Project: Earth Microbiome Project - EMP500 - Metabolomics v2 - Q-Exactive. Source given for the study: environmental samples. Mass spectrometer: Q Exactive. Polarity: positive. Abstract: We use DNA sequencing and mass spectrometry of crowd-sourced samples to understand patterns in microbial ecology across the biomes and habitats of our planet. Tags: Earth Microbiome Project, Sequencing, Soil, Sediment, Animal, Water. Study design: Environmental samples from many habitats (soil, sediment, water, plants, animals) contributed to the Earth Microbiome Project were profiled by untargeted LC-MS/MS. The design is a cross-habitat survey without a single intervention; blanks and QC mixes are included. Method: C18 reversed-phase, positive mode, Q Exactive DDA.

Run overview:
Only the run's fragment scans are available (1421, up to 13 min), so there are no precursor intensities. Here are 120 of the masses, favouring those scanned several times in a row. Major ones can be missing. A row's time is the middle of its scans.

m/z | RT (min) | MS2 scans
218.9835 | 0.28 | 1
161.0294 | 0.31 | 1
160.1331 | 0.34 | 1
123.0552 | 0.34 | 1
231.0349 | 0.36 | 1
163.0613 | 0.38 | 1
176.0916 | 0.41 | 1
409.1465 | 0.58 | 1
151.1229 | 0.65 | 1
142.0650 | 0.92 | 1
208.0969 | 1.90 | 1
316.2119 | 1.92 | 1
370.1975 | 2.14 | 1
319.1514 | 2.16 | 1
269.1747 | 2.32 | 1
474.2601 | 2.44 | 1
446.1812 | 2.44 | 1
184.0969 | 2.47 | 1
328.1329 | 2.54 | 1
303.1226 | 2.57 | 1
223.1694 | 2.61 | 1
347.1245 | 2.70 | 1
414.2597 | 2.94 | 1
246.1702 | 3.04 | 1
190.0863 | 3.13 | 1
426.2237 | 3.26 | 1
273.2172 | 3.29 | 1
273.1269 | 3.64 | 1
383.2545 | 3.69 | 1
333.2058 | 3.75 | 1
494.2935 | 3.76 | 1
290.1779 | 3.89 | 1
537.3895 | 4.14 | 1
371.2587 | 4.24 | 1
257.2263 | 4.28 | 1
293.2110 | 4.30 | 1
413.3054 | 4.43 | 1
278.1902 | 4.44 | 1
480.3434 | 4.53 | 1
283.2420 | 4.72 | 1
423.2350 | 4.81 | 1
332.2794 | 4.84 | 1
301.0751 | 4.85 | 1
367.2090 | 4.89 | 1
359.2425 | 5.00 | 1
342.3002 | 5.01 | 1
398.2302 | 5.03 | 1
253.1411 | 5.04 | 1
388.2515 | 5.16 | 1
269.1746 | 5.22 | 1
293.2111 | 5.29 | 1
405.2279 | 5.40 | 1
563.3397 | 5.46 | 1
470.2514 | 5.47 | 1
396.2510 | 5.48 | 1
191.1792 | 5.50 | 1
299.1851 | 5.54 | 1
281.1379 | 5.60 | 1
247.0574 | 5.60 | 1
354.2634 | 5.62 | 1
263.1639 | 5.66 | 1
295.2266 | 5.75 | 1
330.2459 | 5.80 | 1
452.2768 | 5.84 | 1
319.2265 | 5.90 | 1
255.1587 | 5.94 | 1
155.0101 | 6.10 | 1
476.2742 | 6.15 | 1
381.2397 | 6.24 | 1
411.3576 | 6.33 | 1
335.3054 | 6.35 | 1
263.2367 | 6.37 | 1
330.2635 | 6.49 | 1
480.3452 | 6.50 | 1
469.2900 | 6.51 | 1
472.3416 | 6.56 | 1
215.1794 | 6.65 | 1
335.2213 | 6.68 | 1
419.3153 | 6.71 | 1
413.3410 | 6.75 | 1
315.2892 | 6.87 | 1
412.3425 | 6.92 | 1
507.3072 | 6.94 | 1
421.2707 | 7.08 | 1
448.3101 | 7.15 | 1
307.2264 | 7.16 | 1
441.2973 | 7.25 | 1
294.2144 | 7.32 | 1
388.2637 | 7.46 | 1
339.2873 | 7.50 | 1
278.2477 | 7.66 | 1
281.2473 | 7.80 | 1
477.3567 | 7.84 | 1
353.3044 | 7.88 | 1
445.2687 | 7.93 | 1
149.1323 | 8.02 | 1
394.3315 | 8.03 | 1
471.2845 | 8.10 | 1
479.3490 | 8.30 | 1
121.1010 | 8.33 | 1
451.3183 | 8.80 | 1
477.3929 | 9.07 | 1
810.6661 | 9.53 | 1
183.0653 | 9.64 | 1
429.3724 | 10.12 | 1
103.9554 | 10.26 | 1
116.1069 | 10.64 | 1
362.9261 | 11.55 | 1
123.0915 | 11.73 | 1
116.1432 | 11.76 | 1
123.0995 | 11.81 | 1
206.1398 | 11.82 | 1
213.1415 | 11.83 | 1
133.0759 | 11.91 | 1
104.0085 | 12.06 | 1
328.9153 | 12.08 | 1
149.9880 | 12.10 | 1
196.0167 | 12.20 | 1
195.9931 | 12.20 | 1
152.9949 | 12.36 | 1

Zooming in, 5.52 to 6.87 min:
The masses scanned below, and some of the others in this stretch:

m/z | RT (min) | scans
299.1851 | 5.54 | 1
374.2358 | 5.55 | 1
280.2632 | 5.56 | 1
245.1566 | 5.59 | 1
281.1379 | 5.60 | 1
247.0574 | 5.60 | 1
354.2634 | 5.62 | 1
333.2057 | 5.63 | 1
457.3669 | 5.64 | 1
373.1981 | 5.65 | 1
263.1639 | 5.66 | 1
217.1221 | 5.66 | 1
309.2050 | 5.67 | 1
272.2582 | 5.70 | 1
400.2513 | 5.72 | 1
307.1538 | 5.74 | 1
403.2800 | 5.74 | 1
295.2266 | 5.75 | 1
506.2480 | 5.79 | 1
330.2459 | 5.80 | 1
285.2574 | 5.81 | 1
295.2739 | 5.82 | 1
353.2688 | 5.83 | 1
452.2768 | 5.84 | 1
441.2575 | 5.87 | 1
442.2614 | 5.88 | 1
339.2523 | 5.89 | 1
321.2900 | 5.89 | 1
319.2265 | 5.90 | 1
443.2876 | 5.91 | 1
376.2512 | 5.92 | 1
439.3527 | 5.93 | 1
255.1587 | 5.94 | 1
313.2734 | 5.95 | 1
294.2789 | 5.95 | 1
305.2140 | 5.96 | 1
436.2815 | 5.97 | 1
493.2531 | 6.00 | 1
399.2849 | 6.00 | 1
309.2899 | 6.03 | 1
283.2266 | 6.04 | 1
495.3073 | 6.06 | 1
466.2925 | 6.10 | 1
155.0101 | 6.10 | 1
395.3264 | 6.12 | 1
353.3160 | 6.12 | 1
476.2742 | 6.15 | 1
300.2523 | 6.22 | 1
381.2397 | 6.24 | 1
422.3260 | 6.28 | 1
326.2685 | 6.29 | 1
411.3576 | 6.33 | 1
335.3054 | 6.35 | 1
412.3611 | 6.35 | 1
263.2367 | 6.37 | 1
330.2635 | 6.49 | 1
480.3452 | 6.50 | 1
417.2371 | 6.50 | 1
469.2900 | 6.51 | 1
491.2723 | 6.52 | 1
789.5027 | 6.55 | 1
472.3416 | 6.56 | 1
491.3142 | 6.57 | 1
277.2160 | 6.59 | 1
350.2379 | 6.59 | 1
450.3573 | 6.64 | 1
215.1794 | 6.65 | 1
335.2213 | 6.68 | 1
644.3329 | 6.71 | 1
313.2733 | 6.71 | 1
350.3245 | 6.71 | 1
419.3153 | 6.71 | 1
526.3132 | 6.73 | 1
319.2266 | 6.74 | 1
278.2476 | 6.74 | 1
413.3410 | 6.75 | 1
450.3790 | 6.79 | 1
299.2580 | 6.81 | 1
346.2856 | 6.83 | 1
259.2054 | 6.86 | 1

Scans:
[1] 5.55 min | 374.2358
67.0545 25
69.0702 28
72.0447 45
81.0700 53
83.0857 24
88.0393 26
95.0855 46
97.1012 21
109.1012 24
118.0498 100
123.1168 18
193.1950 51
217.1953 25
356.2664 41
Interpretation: Formula only (level 4): ion C19H36NO4S+; adduct uncertain.
Peak assignments:
- 217.1953 C16H25+
- 193.1950 C14H25+
- 123.1168 C9H15+
- 118.0498 C4H8NO3+
- 109.1012 C8H13+
- 97.1012 C7H13+
- 95.0855 C7H11+
- 88.0393 C3H6NO2+
- 83.0857 C6H11+
- 81.0700 C6H9+
- 72.0447 C3H6NO+
- 69.0702 C5H9+
- 67.0545 C5H7+

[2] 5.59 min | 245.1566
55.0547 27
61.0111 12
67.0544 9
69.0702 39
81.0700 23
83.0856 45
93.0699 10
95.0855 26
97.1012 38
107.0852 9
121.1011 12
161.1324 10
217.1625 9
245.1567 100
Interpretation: Ion formula C13H25O2S+; adduct and structure open.
Peak assignments:
- 245.1567 C13H25O2S+ precursor
- 217.1625 C12H25OS+
- 161.1324 C12H17+
- 121.1011 C9H13+
- 107.0852 C8H11+
- 97.1012 C7H13+
- 95.0855 C7H11+
- 93.0699 C7H9+
- 83.0856 C6H11+
- 81.0700 C6H9+
- 69.0702 C5H9+
- 67.0544 C5H7+
- 61.0111 C2H5S+
- 55.0547 C4H7+

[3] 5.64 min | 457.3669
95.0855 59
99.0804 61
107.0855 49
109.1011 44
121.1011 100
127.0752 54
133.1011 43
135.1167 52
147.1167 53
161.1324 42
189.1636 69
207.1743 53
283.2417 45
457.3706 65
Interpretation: C30H48O3, [M+H]+: Ursolic acid or an isomer (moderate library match). C1(O)CCC2(C)C(CCC3(C)C2CC=C2C4C(C)C(C)CCC4(C(=O)O)CCC23C)C1(C)C.
Peak assignments:
- 457.3706 C30H49O3+ precursor
- 189.1636 C14H21+
- 161.1324 C12H17+
- 147.1167 C11H15+
- 135.1167 C10H15+
- 133.1011 C10H13+
- 121.1011 C9H13+
- 109.1011 C8H13+
- 107.0855 C8H11+
- 95.0855 C7H11+

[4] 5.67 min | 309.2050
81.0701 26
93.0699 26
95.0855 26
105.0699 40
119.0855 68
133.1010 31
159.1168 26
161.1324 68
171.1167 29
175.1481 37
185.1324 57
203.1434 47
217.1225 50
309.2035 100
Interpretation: Level 3: related to the [M+H]+ ion of 3-HYDROXY-4-(SUCCIN-2-YL)-CARYOLANE delta-LACTONE, CC12CCC3C(CC3(C)C)C3(C1)OC(=O)CC(C(=O)O)C3CC2, with -C (-12.0000 Da). So [M+H]+ of C18H28O4. The link is tentative.
Peak assignments:
- 309.2035 C18H29O4+ precursor
- 175.1481 C13H19+
- 161.1324 C12H17+
- 159.1168 C12H15+
- 133.1010 C10H13+
- 119.0855 C9H11+
- 105.0699 C8H9+
- 95.0855 C7H11+
- 93.0699 C7H9+
- 81.0701 C6H9+

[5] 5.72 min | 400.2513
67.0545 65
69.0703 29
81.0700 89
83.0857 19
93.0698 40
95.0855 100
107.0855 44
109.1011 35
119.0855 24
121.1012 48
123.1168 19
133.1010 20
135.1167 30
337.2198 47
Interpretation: Best ion formula, uncertain: C21H38NO4S+.
Peak assignments:
- 337.2198 C20H33O2S+
- 135.1167 C10H15+
- 133.1010 C10H13+
- 123.1168 C9H15+
- 121.1012 C9H13+
- 119.0855 C9H11+
- 109.1011 C8H13+
- 107.0855 C8H11+
- 95.0855 C7H11+
- 93.0698 C7H9+
- 83.0857 C6H11+
- 81.0700 C6H9+
- 69.0703 C5H9+
- 67.0545 C5H7+

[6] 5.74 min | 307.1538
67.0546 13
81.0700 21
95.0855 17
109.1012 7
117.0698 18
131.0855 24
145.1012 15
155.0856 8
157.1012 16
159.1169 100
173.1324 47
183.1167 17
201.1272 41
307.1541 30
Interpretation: Ion formula C17H23O5+; adduct and structure open.
Peak assignments:
- 307.1541 C17H23O5+ precursor
- 201.1272 C14H17O+
- 183.1167 C14H15+
- 173.1324 C13H17+
- 159.1169 C12H15+
- 157.1012 C12H13+
- 155.0856 C12H11+
- 145.1012 C11H13+
- 131.0855 C10H11+
- 117.0698 C9H9+
- 109.1012 C8H13+
- 95.0855 C7H11+
- 81.0700 C6H9+
- 67.0546 C5H7+

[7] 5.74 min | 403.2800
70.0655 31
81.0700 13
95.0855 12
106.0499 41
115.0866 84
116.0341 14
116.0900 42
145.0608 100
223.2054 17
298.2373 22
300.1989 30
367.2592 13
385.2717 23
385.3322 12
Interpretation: Likely formula C20H38N2O6 ([M+H]+, ion C20H39N2O6+).
Peak assignments:
- 367.2592 C20H35N2O4+
- 298.2373 C17H32NO3+
- 223.2054 C15H27O+
- 145.0608 C5H9N2O3+
- 116.0341 C4H6NO3+
- 115.0866 C5H11N2O+
- 106.0499 C3H8NO3+
- 95.0855 C7H11+
- 81.0700 C6H9+
- 70.0655 C4H8N+
Possible structures for C20H38N2O6 [M+H]+ (probability):
- CCCCCCCCCCCCC(O)CC(=O)NCC(=O)NC(CO)C(=O)O (in silico) 0.08
- CC(C)CCCCCCCCCC(O)CC(=O)NCC(=O)NC(CO)C(=O)O (in silico) 0.07
- not listed 0.85

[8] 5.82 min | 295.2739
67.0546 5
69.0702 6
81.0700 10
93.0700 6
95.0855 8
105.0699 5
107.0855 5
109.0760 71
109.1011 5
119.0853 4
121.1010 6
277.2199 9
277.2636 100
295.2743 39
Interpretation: The ion is best explained as C18H35N2O+.
Peak assignments:
- 295.2743 C18H35N2O+ precursor
- 277.2636 C18H33N2+
- 121.1010 C9H13+
- 119.0853 C9H11+
- 109.1011 C8H13+
- 109.0760 C6H9N2+
- 107.0855 C8H11+
- 105.0699 C8H9+
- 95.0855 C7H11+
- 93.0700 C7H9+
- 81.0700 C6H9+
- 69.0702 C5H9+
- 67.0546 C5H7+

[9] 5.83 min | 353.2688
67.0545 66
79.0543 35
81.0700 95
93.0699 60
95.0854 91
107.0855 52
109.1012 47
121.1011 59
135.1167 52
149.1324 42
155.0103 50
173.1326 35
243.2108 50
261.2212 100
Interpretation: A weak lead: MG 18:3, C21H36O4, [M+H]+.
Peak assignments:
- 261.2212 C18H29O+
- 243.2108 C18H27+
- 173.1326 C13H17+
- 149.1324 C11H17+
- 135.1167 C10H15+
- 121.1011 C9H13+
- 109.1012 C8H13+
- 107.0855 C8H11+
- 95.0854 C7H11+
- 93.0699 C7H9+
- 81.0700 C6H9+
- 79.0543 C6H7+
- 67.0545 C5H7+

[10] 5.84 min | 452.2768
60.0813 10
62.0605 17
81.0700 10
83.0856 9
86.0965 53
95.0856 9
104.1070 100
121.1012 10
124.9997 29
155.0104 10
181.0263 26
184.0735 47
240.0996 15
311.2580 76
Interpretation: Ion formula C21H43NO7P+; adduct and structure open. Class: Glycerophospholipids.
Peak assignments:
- 311.2580 C19H35O3+
- 240.0996 C8H19NO5P+
- 184.0735 C5H15NO4P+
- 181.0263 C5H10O5P+
- 155.0104 C3H8O5P+
- 124.9997 C2H6O4P+
- 121.1012 C9H13+
- 104.1070 C5H14NO+
- 95.0856 C7H11+
- 86.0965 C5H12N+
- 83.0856 C6H11+
- 81.0700 C6H9+
- 62.0605 C2H8NO+
- 60.0813 C3H10N+

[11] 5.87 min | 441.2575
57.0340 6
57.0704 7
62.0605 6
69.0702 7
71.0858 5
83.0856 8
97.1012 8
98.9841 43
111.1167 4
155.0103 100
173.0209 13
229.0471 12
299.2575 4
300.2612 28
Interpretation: Low-mass fragments fit 97.1012 C7H13+, 83.0856 C6H11+, 69.0702 C5H9+, 62.0605 C2H8NO+, 57.0704 C4H9+, 57.0340 C3H5O+.

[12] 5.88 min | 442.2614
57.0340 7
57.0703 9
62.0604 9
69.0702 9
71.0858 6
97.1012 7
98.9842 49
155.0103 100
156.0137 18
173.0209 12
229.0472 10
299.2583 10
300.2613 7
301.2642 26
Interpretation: Low-mass fragments fit 97.1012 C7H13+, 71.0858 C5H11+, 69.0702 C5H9+, 62.0604 C2H8NO+, 57.0703 C4H9+, 57.0340 C3H5O+.

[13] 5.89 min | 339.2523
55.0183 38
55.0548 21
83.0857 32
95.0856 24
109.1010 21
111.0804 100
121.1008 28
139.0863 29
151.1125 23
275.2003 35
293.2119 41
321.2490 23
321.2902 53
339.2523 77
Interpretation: Likely formula C20H34O4 ([M+H]+, ion C20H35O4+).
Peak assignments:
- 339.2523 C20H35O4+ precursor
- 293.2119 C18H29O3+
- 275.2003 C18H27O2+
- 151.1125 C10H15O+
- 121.1008 C9H13+
- 111.0804 C7H11O+
- 109.1010 C8H13+
- 95.0856 C7H11+
- 83.0857 C6H11+
- 55.0548 C4H7+
- 55.0183 C3H3O+

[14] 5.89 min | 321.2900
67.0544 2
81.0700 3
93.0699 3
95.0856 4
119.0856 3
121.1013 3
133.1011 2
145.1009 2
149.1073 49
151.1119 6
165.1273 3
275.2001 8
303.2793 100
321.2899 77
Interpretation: Ion formula C20H37N2O+; adduct and structure open.
Peak assignments:
- 321.2899 C20H37N2O+ precursor
- 303.2793 C20H35N2+
- 149.1073 C9H13N2+

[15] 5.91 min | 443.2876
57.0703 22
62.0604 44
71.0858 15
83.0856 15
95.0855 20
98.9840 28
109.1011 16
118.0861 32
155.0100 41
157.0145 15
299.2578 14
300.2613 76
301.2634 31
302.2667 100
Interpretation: Low-mass fragments fit 118.0861 C5H12NO2+, 109.1011 C8H13+, 95.0855 C7H11+, 83.0856 C6H11+, 71.0858 C5H11+, 62.0604 C2H8NO+, 57.0703 C4H9+.

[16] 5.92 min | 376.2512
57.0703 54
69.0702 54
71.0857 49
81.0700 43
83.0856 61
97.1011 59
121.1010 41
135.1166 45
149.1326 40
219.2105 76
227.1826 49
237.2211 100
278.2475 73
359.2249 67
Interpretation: Likely formula C19H37NO4S ([M+H]+, ion C19H38NO4S+).
Peak assignments:
- 359.2249 C19H35O4S+
- 278.2475 C18H32NO+
- 237.2211 C16H29O+
- 227.1826 C14H27S+
- 219.2105 C16H27+
- 149.1326 C11H17+
- 135.1166 C10H15+
- 121.1010 C9H13+
- 97.1011 C7H13+
- 83.0856 C6H11+
- 81.0700 C6H9+
- 71.0857 C5H11+
- 69.0702 C5H9+
- 57.0703 C4H9+

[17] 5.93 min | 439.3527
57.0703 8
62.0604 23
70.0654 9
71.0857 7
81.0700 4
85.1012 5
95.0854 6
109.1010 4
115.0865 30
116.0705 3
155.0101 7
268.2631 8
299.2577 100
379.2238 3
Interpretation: Likely formula C25H46N2O4 ([M+H]+, ion C25H47N2O4+). A better scan would help confirm this.
Peak assignments:
- 299.2577 C18H35O3+
- 268.2631 C17H34NO+
- 115.0865 C5H11N2O+
- 95.0854 C7H11+
- 85.1012 C6H13+
- 71.0857 C5H11+
- 70.0654 C4H8N+
- 62.0604 C2H8NO+
- 57.0703 C4H9+

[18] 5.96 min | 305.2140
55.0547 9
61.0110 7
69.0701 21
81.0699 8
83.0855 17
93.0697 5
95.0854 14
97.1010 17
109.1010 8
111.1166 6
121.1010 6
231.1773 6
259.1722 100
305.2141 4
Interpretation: Likely formula C16H32O3S ([M+H]+, ion C16H33O3S+).
Peak assignments:
- 305.2141 C16H33O3S+ precursor
- 259.1722 C14H27O2S+
- 231.1773 C13H27OS+
- 121.1010 C9H13+
- 111.1166 C8H15+
- 109.1010 C8H13+
- 97.1010 C7H13+
- 95.0854 C7H11+
- 93.0697 C7H9+
- 83.0855 C6H11+
- 81.0699 C6H9+
- 69.0701 C5H9+
- 61.0110 C2H5S+
- 55.0547 C4H7+

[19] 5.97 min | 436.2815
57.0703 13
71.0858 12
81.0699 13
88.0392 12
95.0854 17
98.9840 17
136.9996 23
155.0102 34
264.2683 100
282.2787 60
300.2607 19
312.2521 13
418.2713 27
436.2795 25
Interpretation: Likely the lipid LPE O-16:2 (C21H42NO6P, [M+H]+).
Peak assignments:
- 436.2795 C21H43NO6P+ precursor
- 418.2713 C21H41NO5P+
- 312.2521 C18H34NO3+
- 282.2787 C18H36NO+
- 264.2683 C18H34N+
- 155.0102 C3H8O5P+
- 136.9996 C3H6O4P+
- 98.9840 H4O4P+
- 95.0854 C7H11+
- 88.0392 C3H6NO2+
- 81.0699 C6H9+
- 71.0858 C5H11+
- 57.0703 C4H9+

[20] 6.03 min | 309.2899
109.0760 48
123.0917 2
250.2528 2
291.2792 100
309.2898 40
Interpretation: Ion formula C19H37N2O+; adduct and structure open.
Peak assignments:
- 309.2898 C19H37N2O+ precursor
- 291.2792 C19H35N2+
- 109.0760 C6H9N2+

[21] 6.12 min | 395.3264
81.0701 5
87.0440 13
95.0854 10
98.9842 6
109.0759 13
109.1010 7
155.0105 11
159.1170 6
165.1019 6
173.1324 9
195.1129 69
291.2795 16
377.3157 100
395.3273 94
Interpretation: Ion formula C23H43N2O3+; adduct and structure open.
Peak assignments:
- 395.3273 C23H43N2O3+ precursor
- 377.3157 C23H41N2O2+
- 291.2795 C19H35N2+
- 195.1129 C10H15N2O2+
- 173.1324 C13H17+
- 165.1019 C9H13N2O+
- 159.1170 C12H15+
- 109.1010 C8H13+
- 109.0759 C6H9N2+
- 95.0854 C7H11+
- 87.0440 C4H7O2+
- 81.0701 C6H9+

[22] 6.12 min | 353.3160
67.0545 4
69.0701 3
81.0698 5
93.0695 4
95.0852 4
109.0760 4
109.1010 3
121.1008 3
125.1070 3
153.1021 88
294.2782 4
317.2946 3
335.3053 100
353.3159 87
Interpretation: Ion formula C21H41N2O2+; adduct and structure open.
Peak assignments:
- 353.3159 C21H41N2O2+ precursor
- 335.3053 C21H39N2O+
- 294.2782 C19H36NO+
- 153.1021 C8H13N2O+
- 109.0760 C6H9N2+
- 81.0698 C6H9+
- 67.0545 C5H7+

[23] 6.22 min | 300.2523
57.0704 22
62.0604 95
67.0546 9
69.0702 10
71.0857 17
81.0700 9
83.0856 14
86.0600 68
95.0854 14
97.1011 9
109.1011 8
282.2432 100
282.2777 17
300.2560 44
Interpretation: Likely formula C17H33NO3 ([M+H]+, ion C17H34NO3+).
Peak assignments:
- 300.2560 C17H34NO3+ precursor
- 282.2432 C17H32NO2+
- 109.1011 C8H13+
- 97.1011 C7H13+
- 95.0854 C7H11+
- 86.0600 C4H8NO+
- 83.0856 C6H11+
- 81.0700 C6H9+
- 71.0857 C5H11+
- 69.0702 C5H9+
- 67.0546 C5H7+
- 62.0604 C2H8NO+
- 57.0704 C4H9+
Possible structures for C17H33NO3 [M+H]+ (probability):
- CCCCCCCCCCCCC(=O)CC(=O)NCCO (in silico) 0.06
- 2-[methyl(tetradecanoyl)amino]acetic acid, CCCCCCCCCCCCCC(=O)N(C)CC(=O)O 0.03
- CCCCC(=O)CCCCCCCCCC(=O)NCCO (in silico) 0.03
- not listed 0.88

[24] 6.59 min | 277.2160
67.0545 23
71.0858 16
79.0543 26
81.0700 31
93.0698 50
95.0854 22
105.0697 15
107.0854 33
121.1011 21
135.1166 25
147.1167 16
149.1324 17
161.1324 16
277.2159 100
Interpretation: Ion formula C18H29O2+; adduct and structure open.
Peak assignments:
- 277.2159 C18H29O2+ precursor
- 161.1324 C12H17+
- 149.1324 C11H17+
- 147.1167 C11H15+
- 135.1166 C10H15+
- 121.1011 C9H13+
- 107.0854 C8H11+
- 105.0697 C8H9+
- 95.0854 C7H11+
- 93.0698 C7H9+
- 81.0700 C6H9+
- 79.0543 C6H7+
- 71.0858 C5H11+
- 67.0545 C5H7+

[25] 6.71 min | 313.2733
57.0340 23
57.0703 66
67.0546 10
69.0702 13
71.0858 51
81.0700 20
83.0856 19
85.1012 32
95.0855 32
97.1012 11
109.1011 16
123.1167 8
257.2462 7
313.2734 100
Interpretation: Ion formula C19H37O3+; adduct and structure open.
Peak assignments:
- 313.2734 C19H37O3+ precursor
- 123.1167 C9H15+
- 109.1011 C8H13+
- 97.1012 C7H13+
- 95.0855 C7H11+
- 85.1012 C6H13+
- 83.0856 C6H11+
- 81.0700 C6H9+
- 71.0858 C5H11+
- 69.0702 C5H9+
- 67.0546 C5H7+
- 57.0703 C4H9+
- 57.0340 C3H5O+

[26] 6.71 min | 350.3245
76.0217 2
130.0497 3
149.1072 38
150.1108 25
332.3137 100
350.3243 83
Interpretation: Ion formula C22H41N2O+; adduct and structure open. The selected precursor is its M+1 isotope peak.

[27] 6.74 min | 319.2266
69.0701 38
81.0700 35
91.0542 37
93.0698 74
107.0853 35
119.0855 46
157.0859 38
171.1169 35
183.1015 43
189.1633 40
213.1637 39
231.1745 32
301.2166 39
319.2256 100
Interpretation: Ion formula C20H31O3+; adduct and structure open.
Peak assignments:
- 319.2256 C20H31O3+ precursor
- 301.2166 C20H29O2+
- 231.1745 C16H23O+
- 213.1637 C16H21+
- 189.1633 C14H21+
- 183.1015 C10H15O3+
- 171.1169 C13H15+
- 157.0859 C8H13O3+
- 119.0855 C9H11+
- 107.0853 C8H11+
- 93.0698 C7H9+
- 91.0542 C7H7+
- 81.0700 C6H9+
- 69.0701 C5H9+

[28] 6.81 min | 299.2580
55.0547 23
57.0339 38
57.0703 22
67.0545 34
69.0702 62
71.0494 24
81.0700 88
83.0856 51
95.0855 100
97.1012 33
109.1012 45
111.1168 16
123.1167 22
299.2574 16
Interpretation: Ion formula C18H35O3+; adduct and structure open.
Peak assignments:
- 299.2574 C18H35O3+ precursor
- 123.1167 C9H15+
- 111.1168 C8H15+
- 109.1012 C8H13+
- 97.1012 C7H13+
- 95.0855 C7H11+
- 83.0856 C6H11+
- 81.0700 C6H9+
- 71.0494 C4H7O+
- 69.0702 C5H9+
- 67.0545 C5H7+
- 57.0703 C4H9+
- 57.0339 C3H5O+
- 55.0547 C4H7+

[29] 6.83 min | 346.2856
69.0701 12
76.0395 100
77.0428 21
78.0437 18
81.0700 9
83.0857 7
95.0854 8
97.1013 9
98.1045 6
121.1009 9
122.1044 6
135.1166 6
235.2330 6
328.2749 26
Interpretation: Losses from the precursor: H2O to 328.2749. Low-mass fragments fit 135.1166 C10H15+, 121.1009 C9H13+, 97.1013 C7H13+, 95.0854 C7H11+, 83.0857 C6H11+, 81.0700 C6H9+, 76.0395 C2H6NO2+, 69.0701 C5H9+.

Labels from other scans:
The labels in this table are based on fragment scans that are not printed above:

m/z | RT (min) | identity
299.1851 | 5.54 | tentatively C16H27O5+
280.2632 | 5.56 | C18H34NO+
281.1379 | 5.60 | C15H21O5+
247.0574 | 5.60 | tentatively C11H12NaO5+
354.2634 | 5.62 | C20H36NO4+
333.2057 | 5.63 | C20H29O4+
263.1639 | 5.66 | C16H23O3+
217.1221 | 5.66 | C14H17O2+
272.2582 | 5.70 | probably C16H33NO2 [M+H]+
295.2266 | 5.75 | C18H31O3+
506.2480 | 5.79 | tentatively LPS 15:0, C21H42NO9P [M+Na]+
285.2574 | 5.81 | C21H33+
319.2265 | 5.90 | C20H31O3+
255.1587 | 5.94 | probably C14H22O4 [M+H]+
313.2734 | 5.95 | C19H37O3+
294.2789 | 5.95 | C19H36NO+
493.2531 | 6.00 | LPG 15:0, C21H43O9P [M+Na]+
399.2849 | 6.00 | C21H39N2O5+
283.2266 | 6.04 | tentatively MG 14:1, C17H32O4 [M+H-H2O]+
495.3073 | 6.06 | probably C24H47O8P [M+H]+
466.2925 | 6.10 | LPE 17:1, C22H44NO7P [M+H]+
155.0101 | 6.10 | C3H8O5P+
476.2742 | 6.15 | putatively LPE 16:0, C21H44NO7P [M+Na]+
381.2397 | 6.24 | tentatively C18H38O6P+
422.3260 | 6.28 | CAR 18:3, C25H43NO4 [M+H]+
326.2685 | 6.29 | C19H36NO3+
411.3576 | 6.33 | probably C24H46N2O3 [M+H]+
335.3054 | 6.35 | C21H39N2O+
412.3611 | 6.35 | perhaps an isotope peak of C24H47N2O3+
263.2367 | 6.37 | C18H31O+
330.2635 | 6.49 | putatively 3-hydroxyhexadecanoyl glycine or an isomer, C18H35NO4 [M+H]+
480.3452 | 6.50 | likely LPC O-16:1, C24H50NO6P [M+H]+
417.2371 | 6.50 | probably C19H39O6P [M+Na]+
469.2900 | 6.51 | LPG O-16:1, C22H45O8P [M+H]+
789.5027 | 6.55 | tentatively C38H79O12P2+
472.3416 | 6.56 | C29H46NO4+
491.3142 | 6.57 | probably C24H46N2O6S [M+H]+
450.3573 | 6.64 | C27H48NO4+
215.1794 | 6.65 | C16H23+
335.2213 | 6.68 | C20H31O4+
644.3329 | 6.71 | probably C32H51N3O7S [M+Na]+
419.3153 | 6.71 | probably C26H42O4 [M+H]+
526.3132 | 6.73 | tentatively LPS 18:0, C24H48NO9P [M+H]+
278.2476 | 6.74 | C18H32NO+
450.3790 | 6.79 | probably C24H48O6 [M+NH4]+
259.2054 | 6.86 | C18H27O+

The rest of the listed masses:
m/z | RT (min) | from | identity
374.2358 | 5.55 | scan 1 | C19H36NO4S+
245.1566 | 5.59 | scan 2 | C13H25O2S+
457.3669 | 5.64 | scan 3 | tentatively Ursolic acid or an isomer, C30H48O3 [M+H]+
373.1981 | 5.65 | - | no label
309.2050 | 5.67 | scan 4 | probably C18H28O4 [M+H]+
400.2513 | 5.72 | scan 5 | tentatively C21H38NO4S+
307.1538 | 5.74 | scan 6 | C17H23O5+
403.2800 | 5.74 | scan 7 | probably C20H38N2O6 [M+H]+
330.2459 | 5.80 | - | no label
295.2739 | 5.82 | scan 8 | C18H35N2O+
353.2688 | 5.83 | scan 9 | tentatively MG 18:3, C21H36O4 [M+H]+
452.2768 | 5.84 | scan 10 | C21H43NO7P+
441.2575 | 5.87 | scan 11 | no label
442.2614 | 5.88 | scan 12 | no label
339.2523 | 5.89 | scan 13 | probably C20H34O4 [M+H]+
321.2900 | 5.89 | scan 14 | C20H37N2O+
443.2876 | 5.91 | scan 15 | no label
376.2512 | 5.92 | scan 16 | probably C19H37NO4S [M+H]+
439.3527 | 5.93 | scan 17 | probably C25H46N2O4 [M+H]+
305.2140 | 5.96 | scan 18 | probably C16H32O3S [M+H]+
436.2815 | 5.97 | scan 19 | likely LPE O-16:2, C21H42NO6P [M+H]+
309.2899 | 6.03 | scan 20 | C19H37N2O+
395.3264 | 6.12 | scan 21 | C23H43N2O3+
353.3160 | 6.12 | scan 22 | C21H41N2O2+
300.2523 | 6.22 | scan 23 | probably C17H33NO3 [M+H]+
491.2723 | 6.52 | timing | probably [M+Na]+ of the molecule that gives 469.2900 (LPG O-16:1)
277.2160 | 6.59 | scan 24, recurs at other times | C18H29O2+ (perhaps background, or a peak's tail)
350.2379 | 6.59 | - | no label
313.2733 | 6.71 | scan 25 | C19H37O3+
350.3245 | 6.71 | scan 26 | perhaps an isotope peak of C22H41N2O+
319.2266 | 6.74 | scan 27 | C20H31O3+
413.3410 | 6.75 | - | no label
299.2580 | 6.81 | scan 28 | C18H35O3+
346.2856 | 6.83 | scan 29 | no label

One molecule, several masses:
- At 6.51 min, 2 masses probably come from one molecule, LPG O-16:1 (C22H45O8P): 469.2900 [M+H]+ and 491.2723 [M+Na]+.